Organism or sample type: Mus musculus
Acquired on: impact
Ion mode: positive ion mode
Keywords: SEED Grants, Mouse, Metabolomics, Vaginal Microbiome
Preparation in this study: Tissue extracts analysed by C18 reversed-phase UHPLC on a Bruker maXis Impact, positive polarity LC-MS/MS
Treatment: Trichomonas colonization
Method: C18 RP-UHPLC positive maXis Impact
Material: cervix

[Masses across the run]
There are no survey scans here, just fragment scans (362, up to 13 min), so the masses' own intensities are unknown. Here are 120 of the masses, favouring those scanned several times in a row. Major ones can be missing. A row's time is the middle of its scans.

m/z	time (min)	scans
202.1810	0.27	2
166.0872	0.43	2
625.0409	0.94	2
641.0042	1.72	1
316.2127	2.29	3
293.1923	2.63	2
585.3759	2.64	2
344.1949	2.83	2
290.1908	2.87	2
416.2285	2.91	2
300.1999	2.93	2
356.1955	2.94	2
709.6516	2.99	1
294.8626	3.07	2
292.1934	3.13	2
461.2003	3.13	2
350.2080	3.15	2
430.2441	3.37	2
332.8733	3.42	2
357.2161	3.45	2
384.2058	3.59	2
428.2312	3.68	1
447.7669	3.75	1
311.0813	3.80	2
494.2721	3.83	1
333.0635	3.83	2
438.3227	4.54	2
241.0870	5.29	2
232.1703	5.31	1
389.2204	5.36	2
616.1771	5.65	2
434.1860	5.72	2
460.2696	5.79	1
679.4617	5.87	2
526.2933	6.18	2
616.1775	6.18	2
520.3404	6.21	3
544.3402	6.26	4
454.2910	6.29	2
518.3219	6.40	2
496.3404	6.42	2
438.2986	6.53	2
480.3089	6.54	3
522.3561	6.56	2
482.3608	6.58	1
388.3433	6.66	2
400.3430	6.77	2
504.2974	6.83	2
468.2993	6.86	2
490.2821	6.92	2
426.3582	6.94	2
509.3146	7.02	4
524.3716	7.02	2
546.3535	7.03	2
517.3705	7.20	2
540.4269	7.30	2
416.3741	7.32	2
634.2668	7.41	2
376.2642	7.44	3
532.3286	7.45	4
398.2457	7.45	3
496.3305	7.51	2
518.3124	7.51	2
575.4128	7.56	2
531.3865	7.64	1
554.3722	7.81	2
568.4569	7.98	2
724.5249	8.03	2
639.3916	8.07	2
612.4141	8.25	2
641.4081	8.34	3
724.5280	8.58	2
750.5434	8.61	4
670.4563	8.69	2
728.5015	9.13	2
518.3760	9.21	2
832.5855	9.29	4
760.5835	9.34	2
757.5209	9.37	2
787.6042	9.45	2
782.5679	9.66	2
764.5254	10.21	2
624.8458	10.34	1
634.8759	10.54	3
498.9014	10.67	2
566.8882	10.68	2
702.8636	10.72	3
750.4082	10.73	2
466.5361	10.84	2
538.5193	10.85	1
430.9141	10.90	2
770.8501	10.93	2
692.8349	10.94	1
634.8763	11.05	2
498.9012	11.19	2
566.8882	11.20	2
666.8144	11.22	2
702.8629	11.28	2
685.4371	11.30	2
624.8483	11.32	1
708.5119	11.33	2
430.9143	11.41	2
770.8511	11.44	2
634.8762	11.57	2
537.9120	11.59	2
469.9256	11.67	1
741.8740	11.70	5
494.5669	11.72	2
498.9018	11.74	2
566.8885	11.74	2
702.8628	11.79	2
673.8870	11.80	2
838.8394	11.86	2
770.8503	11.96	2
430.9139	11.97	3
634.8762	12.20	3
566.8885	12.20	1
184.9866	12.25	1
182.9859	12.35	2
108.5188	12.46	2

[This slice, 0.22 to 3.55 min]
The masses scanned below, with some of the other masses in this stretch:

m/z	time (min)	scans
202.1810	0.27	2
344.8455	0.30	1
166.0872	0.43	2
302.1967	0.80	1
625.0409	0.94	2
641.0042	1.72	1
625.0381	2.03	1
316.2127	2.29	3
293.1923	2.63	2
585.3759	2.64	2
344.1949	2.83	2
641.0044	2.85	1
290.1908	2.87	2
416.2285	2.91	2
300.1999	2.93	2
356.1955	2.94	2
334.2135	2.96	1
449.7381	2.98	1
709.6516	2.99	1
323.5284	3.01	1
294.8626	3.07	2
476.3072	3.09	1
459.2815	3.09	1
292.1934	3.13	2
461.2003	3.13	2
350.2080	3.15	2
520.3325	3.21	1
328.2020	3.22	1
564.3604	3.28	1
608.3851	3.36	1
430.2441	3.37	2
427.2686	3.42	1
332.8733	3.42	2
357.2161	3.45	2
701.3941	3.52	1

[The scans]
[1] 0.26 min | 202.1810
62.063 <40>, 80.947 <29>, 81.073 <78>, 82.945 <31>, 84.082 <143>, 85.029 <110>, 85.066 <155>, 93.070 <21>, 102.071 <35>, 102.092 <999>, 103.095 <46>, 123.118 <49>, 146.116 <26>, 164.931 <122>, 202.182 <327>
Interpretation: Likely 4-Hydroxy-1-(2-hydroxyethyl)-2,2,6,6-tetramethylpiperidine, CC1(C)CC(O)CC(C)(C)N1CCO (C11H23NO2, [M+H]+). Confidence 0.78. Likely class: Piperidines.
Peak formulas, by exact mass: m/z 202.182 C11H24NO2+ precursor | m/z 123.118 C9H15+ | m/z 102.092 C5H12NO+ | m/z 85.066 C5H9O+ | m/z 85.029 C4H5O2+ | m/z 84.082 C5H10N+ tetrahydropyridinium (piperidine type)
Structure candidates for C11H23NO2 [M+H]+, most likely first: 4-Hydroxy-1-(2-hydroxyethyl)-2,2,6,6-tetramethylpiperidine, CC1(C)CC(O)CC(C)(C)N1CCO (78%) | 1-hydroxy-2,2,6-trimethyl-6-propylpiperidin-4-ol, CCCC1(C)CC(O)CC(C)(C)N1O (3%) | not listed (19%)

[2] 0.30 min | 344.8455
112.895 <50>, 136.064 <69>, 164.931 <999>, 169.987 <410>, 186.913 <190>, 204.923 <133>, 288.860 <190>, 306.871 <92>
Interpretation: Likely inorganic or metal-containing ion. Confidence 0.80.

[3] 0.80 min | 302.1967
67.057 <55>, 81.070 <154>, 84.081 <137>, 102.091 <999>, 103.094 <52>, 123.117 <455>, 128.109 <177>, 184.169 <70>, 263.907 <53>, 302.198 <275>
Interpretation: [M+H]+ of C15H27NO5; best candidate, uncertain: CC1(C)CC(OC(=O)CCC(=O)O)CC(C)(C)N1CCO. Confidence 0.65.
Peak formulas, by exact mass: m/z 302.198 C15H28NO5+ precursor | m/z 123.117 C9H15+ | m/z 102.091 C5H12NO+ | m/z 84.081 C5H10N+ | m/z 81.070 C6H9+
Structure candidates for C15H27NO5 [M+H]+, most likely first: CC1(C)CC(OC(=O)CCC(=O)O)CC(C)(C)N1CCO (65%) | CC1(C)CC(O)CC(C)(C)N1CCOC(=O)CCC(=O)O (5%) | CCON1C(C)(C)CC(OC(=O)CCC(=O)O)CC1(C)C (4%) | CC(O)N1C(C)(C)CC(OC(=O)CCC(=O)O)CC1(C)C (3%) | not listed (23%)

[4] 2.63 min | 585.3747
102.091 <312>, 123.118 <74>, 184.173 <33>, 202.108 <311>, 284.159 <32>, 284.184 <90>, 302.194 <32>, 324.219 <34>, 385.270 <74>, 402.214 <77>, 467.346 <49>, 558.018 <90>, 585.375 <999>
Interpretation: Ion C30H53N2O9+, likely [M+H]+ of C30H52N2O9; structure open. Confidence 0.72.
Peak formulas, by exact mass: m/z 585.375 C30H53N2O9+ precursor | m/z 402.214 C19H32NO8+ | m/z 385.270 C20H37N2O5+ | m/z 324.219 C18H30NO4+ | m/z 202.108 C9H16NO4+ | m/z 123.118 C9H15+ | m/z 102.091 C5H12NO+

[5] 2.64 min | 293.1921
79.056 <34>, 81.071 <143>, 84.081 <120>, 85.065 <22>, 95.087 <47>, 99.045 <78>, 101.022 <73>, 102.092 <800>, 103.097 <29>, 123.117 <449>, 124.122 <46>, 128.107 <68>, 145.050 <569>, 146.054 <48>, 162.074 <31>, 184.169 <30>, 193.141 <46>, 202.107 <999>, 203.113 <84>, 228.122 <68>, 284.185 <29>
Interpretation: By mass alone: 123.117 C9H15+, 84.081 C5H10N+, 81.071 C6H9+. No confident formula. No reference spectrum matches.

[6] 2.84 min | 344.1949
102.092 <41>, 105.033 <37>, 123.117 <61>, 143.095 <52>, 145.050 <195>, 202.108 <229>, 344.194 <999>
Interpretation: Ion formula probably C17H27N3NaO3+. Another ion of the same compound would help confirm this. Confidence 0.76.
Peak formulas, by exact mass: m/z 344.194 C17H27N3NaO3+ precursor | m/z 202.108 C10H15N2NaO+• | m/z 145.050 C7H8NNaO+• | m/z 123.117 C9H15+ | m/z 105.033 C5H3N3+• | m/z 102.092 C5H12NO+

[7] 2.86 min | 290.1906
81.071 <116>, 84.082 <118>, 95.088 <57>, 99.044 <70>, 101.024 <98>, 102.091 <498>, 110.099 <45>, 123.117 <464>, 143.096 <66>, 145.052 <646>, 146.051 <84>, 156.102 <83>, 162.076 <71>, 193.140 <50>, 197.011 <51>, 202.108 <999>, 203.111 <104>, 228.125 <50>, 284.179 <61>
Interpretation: By mass alone: 123.117 C9H15+, 81.071 C6H9+. No confident formula. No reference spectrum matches.

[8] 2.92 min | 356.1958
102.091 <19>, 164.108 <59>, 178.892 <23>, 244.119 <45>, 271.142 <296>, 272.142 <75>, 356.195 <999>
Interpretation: Ion C18H27N3NaO3+, likely [M+Na]+ of C18H27N3O3; structure open. Another ion of the same compound would help confirm this. Confidence 0.81.
Peak formulas, by exact mass: m/z 356.195 C18H27N3NaO3+ precursor | m/z 271.142 C14H20N2NaO2+ (loss of C4H7NO) | m/z 244.119 C12H17N2NaO2+• | m/z 164.108 C10H14NO+

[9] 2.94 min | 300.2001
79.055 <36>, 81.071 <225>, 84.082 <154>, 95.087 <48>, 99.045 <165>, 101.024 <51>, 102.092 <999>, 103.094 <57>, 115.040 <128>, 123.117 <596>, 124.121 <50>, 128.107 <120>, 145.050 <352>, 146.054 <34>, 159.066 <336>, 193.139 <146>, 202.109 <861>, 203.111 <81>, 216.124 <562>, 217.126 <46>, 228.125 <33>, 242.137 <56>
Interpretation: Reads as magnesium adduct ion (MgC12H31NO4Na+). Confidence 0.56.

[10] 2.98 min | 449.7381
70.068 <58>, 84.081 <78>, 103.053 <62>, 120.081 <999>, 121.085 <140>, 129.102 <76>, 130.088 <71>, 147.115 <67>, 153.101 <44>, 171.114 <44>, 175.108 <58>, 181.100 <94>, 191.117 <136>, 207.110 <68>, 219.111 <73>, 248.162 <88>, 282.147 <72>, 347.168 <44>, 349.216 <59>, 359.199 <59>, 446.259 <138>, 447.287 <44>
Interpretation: By mass alone: 130.088 C6H12NO2+, 120.081 C8H10N+, 84.081 C5H10N+. Possible markers: 120.081 (phenylalanine immonium). No confident formula. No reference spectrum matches.

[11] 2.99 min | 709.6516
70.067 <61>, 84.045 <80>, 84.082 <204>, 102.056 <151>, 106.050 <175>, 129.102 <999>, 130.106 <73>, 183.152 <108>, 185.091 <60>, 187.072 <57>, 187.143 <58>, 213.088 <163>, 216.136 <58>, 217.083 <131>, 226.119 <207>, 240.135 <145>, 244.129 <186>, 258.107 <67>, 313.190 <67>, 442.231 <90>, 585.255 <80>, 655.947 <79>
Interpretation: By mass alone: 106.050 C3H8NO3+, 102.056 C4H8NO2+, 84.045 C4H6NO+. No confident formula. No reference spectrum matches.

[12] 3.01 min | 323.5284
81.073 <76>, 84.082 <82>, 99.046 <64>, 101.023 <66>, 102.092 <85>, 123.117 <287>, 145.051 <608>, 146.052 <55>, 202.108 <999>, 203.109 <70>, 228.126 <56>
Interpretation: By mass alone: 123.117 C9H15+, 84.082 C5H10N+. No confident formula. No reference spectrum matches.

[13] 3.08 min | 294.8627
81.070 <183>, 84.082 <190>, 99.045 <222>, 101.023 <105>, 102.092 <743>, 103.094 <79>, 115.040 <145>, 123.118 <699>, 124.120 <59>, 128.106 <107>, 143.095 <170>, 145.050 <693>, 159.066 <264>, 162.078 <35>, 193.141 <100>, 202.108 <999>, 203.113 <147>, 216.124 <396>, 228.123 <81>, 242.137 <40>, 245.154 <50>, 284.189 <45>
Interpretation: By mass alone: 84.082 C5H10N+, 81.070 C6H9+. Possible markers: 84.082 (lysine or pipecolate immonium). No confident formula. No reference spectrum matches.

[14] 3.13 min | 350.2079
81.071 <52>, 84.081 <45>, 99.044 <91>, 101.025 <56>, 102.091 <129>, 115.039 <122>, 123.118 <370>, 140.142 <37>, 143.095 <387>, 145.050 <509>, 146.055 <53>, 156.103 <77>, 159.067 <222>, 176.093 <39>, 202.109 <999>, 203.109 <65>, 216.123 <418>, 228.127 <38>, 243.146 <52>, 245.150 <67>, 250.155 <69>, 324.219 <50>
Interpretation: Ion C18H28N3O4+, likely [M+H]+ of C18H27N3O4; structure open. A better scan would help confirm this. Confidence 0.74.
Peak formulas, by exact mass: m/z 250.155 C13H20N3O2+ | m/z 245.150 C11H21N2O4+ | m/z 216.123 C10H18NO4+ | m/z 202.109 C9H16NO4+ | m/z 156.103 C8H14NO2+ | m/z 145.050 C6H9O4+ | m/z 123.118 C9H15+ | m/z 115.039 C5H7O3+ | m/z 102.091 C5H12NO+ | m/z 99.044 C5H7O2+ | m/z 84.081 C5H10N+ | m/z 81.071 C6H9+
Structure candidates for C18H27N3O4 [M+H]+, most likely first: Leu-Ala-Phe, CC(C)CC(N)C(=O)NC(C)C(=O)NC(Cc1ccccc1)C(=O)O (6%) | Phe-Ala-Ile, CCC(C)C(NC(=O)C(C)NC(=O)C(N)Cc1ccccc1)C(=O)O (6%) | Phe-Ile-Ala, CCC(C)C(NC(=O)C(N)Cc1ccccc1)C(=O)NC(C)C(=O)O (4%) | Ala-Phe-Leu, CC(C)CC(NC(=O)C(Cc1ccccc1)NC(=O)C(C)N)C(=O)O (4%) | Phe-Leu-Ala, CC(C)CC(NC(=O)C(N)Cc1ccccc1)C(=O)NC(C)C(=O)O (4%) | not listed (76%)

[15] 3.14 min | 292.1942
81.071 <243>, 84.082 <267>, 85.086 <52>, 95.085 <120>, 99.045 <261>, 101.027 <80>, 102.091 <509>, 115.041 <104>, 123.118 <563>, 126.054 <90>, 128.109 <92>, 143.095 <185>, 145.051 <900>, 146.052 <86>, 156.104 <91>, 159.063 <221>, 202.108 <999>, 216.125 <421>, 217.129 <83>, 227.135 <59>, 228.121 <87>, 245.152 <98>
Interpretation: By mass alone: 84.082 C5H10N+. Possible markers: 84.082 (lysine or pipecolate immonium). No confident formula. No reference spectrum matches.

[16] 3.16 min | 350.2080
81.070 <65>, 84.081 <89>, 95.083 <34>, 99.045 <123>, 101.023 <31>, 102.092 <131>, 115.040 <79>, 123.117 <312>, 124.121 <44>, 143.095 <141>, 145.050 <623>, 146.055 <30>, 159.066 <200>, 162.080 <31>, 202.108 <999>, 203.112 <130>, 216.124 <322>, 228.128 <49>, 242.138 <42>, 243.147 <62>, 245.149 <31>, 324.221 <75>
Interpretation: Ion C18H28N3O4+, likely [M+H]+ of C18H27N3O4; structure open. A better scan would help confirm this. Confidence 0.74.
Peak formulas, by exact mass: m/z 216.124 C10H18NO4+ | m/z 202.108 C9H16NO4+ | m/z 159.066 C7H11O4+ | m/z 145.050 C6H9O4+ | m/z 123.117 C9H15+ | m/z 115.040 C5H7O3+ | m/z 102.092 C5H12NO+ | m/z 99.045 C5H7O2+ | m/z 84.081 C5H10N+ | m/z 81.070 C6H9+
Structure candidates for C18H27N3O4 [M+H]+, most likely first: Leu-Ala-Phe, CC(C)CC(N)C(=O)NC(C)C(=O)NC(Cc1ccccc1)C(=O)O (6%) | Phe-Ala-Ile, CCC(C)C(NC(=O)C(C)NC(=O)C(N)Cc1ccccc1)C(=O)O (6%) | Phe-Ile-Ala, CCC(C)C(NC(=O)C(N)Cc1ccccc1)C(=O)NC(C)C(=O)O (4%) | Ala-Phe-Leu, CC(C)CC(NC(=O)C(Cc1ccccc1)NC(=O)C(C)N)C(=O)O (4%) | Phe-Leu-Ala, CC(C)CC(NC(=O)C(N)Cc1ccccc1)C(=O)NC(C)C(=O)O (4%) | not listed (76%)

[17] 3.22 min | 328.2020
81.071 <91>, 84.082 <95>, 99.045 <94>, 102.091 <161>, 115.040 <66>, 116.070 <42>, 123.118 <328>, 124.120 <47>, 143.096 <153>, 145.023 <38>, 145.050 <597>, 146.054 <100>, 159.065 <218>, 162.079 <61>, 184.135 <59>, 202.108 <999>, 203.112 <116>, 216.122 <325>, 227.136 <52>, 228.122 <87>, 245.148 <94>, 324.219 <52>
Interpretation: By mass alone: 123.118 C9H15+, 115.040 C5H7O3+, 99.045 C5H7O2+, 81.071 C6H9+. No confident formula. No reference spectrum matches.

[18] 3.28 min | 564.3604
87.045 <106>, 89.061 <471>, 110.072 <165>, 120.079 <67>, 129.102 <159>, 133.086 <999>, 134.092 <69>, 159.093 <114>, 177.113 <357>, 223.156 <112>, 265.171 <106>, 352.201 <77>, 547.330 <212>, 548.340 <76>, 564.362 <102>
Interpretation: Likely dodecaethylene glycol, OCCOCCOCCOCCOCCOCCOCCOCCOCCOCCOCCOCCO (C24H50O13, [M+NH4]+). Confidence 0.78. Likely class: Organooxygen compounds. A better scan would help confirm this.
Peak formulas, by exact mass: m/z 564.362 C24H54NO13+ precursor | m/z 223.156 C10H23O5+ from *CCOCCOCCOCCOCCO | m/z 177.113 C8H17O4+ from *CCOCCOCCOCCO | m/z 133.086 C6H13O3+ from *CCOCCOCCO | m/z 89.061 C4H9O2+ from *CCOCCO | m/z 87.045 C4H7O2+
Structure candidates for C24H50O13 [M+NH4]+, most likely first: dodecaethylene glycol, OCCOCCOCCOCCOCCOCCOCCOCCOCCOCCOCCOCCO (78%) | not listed (22%)

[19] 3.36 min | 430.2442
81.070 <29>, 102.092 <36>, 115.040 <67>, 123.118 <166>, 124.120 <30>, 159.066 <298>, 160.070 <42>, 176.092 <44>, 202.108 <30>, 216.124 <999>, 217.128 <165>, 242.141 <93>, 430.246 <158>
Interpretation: Likely COC(=O)CCC(=O)OCCN1C(C)(C)CC(OC(=O)CCC(=O)OC)CC1(C)C (C21H35NO8, [M+H]+). Confidence 0.78. Likely class: Carboxylic acids and derivatives.
Peak formulas, by exact mass: m/z 430.246 C21H36NO8+ precursor | m/z 216.124 C10H18NO4+ | m/z 176.092 C7H14NO4+ | m/z 159.066 C7H11O4+ from *CCOC(=O)CCC(=O)OC | m/z 123.118 C9H15+ | m/z 115.040 C5H7O3+ from *C(=O)CCC(=O)OC
Structure candidates for C21H35NO8 [M+H]+, most likely first: COC(=O)CCC(=O)OCCN1C(C)(C)CC(OC(=O)CCC(=O)OC)CC1(C)C (78%) | not listed (22%)

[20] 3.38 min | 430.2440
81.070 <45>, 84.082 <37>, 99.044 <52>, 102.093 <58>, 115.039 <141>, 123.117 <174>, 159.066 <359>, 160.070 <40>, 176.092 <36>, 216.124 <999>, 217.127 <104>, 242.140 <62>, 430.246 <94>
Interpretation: Likely COC(=O)CCC(=O)OCCN1C(C)(C)CC(OC(=O)CCC(=O)OC)CC1(C)C (C21H35NO8, [M+H]+). Confidence 0.78. Likely class: Carboxylic acids and derivatives.
Peak formulas, by exact mass: m/z 430.246 C21H36NO8+ precursor | m/z 242.140 C12H20NO4+ | m/z 216.124 C10H18NO4+ | m/z 159.066 C7H11O4+ from *CCOC(=O)CCC(=O)OC | m/z 123.117 C9H15+ | m/z 115.039 C5H7O3+ from *C(=O)CCC(=O)OC | m/z 102.093 C5H12NO+ | m/z 99.044 C5H7O2+ | m/z 81.070 C6H9+
Structure candidates for C21H35NO8 [M+H]+, most likely first: COC(=O)CCC(=O)OCCN1C(C)(C)CC(OC(=O)CCC(=O)OC)CC1(C)C (78%) | not listed (22%)

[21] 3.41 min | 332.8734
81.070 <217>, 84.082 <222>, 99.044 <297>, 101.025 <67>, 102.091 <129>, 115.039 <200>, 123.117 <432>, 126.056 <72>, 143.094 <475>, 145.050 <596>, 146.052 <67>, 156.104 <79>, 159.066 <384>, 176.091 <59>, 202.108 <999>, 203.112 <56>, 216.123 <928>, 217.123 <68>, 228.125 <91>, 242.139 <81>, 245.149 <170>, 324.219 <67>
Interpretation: By mass alone: 126.056 C6H8NO2+, 123.117 C9H15+, 84.082 C5H10N+, 81.070 C6H9+. Possible markers: 84.082 (lysine or pipecolate immonium). No confident formula. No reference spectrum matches.

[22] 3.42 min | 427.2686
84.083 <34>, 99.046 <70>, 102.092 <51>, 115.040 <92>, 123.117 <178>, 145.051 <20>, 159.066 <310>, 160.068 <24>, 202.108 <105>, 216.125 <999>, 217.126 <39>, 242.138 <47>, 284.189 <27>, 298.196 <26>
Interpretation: By mass alone: 123.117 C9H15+, 115.040 C5H7O3+. No confident formula. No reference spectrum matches.

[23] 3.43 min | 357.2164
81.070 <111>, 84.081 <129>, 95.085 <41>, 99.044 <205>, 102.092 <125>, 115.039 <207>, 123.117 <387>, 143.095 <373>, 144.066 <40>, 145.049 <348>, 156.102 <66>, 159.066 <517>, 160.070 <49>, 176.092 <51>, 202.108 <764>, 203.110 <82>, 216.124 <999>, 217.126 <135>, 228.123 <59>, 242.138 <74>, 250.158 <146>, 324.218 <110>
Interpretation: Reads as magnesium adduct ion (MgC17H34N2O2Cl+). Confidence 0.51.

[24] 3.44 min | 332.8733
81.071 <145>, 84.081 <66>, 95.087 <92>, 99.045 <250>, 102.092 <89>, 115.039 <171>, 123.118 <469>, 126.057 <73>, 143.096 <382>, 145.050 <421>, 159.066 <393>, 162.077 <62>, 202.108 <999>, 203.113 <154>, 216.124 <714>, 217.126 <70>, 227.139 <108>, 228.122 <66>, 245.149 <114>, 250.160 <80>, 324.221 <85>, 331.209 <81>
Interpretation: By mass alone: 115.039 C5H7O3+, 99.045 C5H7O2+, 95.087 C7H11+, 84.081 C5H10N+, 81.071 C6H9+. No confident formula. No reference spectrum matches.

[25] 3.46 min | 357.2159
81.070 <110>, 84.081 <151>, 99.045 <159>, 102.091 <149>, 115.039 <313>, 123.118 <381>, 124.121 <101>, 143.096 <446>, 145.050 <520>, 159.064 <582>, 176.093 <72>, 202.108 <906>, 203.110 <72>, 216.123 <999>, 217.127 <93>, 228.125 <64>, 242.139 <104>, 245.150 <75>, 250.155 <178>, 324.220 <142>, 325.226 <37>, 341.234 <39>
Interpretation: Reads as magnesium adduct ion (MgC17H34N2O2Cl+). Confidence 0.51.

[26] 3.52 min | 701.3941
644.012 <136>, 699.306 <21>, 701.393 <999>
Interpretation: Composition C30H62NaO16+; not identified further. Another ion of the same compound would help confirm this.

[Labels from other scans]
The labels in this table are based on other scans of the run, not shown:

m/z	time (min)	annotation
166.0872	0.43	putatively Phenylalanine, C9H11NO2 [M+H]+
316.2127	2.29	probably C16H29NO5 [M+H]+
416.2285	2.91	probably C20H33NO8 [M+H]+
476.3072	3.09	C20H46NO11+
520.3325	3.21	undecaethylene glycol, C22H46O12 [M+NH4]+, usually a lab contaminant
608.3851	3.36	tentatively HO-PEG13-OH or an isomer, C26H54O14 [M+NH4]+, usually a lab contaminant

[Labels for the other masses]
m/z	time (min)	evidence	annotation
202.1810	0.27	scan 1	likely 4-Hydroxy-1-(2-hydroxyethyl)-2,2,6,6-tetramethylpiperidine, C11H23NO2 [M+H]+, usually a lab contaminant
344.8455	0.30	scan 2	probably an inorganic or metal-containing ion
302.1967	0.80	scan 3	tentatively CC1(C)CC(OC(=O)CCC(=O)O)CC(C)(C)N1CCO, C15H27NO5 [M+H]+, usually a lab contaminant
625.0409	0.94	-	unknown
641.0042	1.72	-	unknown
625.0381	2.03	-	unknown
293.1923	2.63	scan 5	unknown
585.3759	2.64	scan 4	probably C30H52N2O9 [M+H]+
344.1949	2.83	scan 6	tentatively C17H27N3NaO3+
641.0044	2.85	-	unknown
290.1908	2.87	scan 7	unknown
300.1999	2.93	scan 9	probably a magnesium adduct ion
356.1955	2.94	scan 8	probably C18H27N3O3 [M+Na]+
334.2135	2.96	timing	probably [M+H]+ of the molecule that gives 356.1955 (C18H27N3O3)
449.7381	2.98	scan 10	unknown
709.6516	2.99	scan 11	unknown
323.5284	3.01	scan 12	unknown
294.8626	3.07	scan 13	unknown
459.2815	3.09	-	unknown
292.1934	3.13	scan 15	unknown
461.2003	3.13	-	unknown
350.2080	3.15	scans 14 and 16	probably C18H27N3O4 [M+H]+
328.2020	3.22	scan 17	unknown
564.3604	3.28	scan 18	likely dodecaethylene glycol, C24H50O13 [M+NH4]+, usually a lab contaminant
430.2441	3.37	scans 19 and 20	likely COC(=O)CCC(=O)OCCN1C(C)(C)CC(OC(=O)CCC(=O)OC)CC1(C)C, C21H35NO8 [M+H]+, usually a lab contaminant
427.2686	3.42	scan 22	unknown
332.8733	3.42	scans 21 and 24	unknown
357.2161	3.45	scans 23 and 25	probably a magnesium adduct ion
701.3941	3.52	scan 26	probably C30H62NaO16+

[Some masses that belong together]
- At 2.94 min, 2 masses probably come from one molecule, C18H27N3O3: 356.1955 [M+Na]+ and 334.2135 [M+H]+.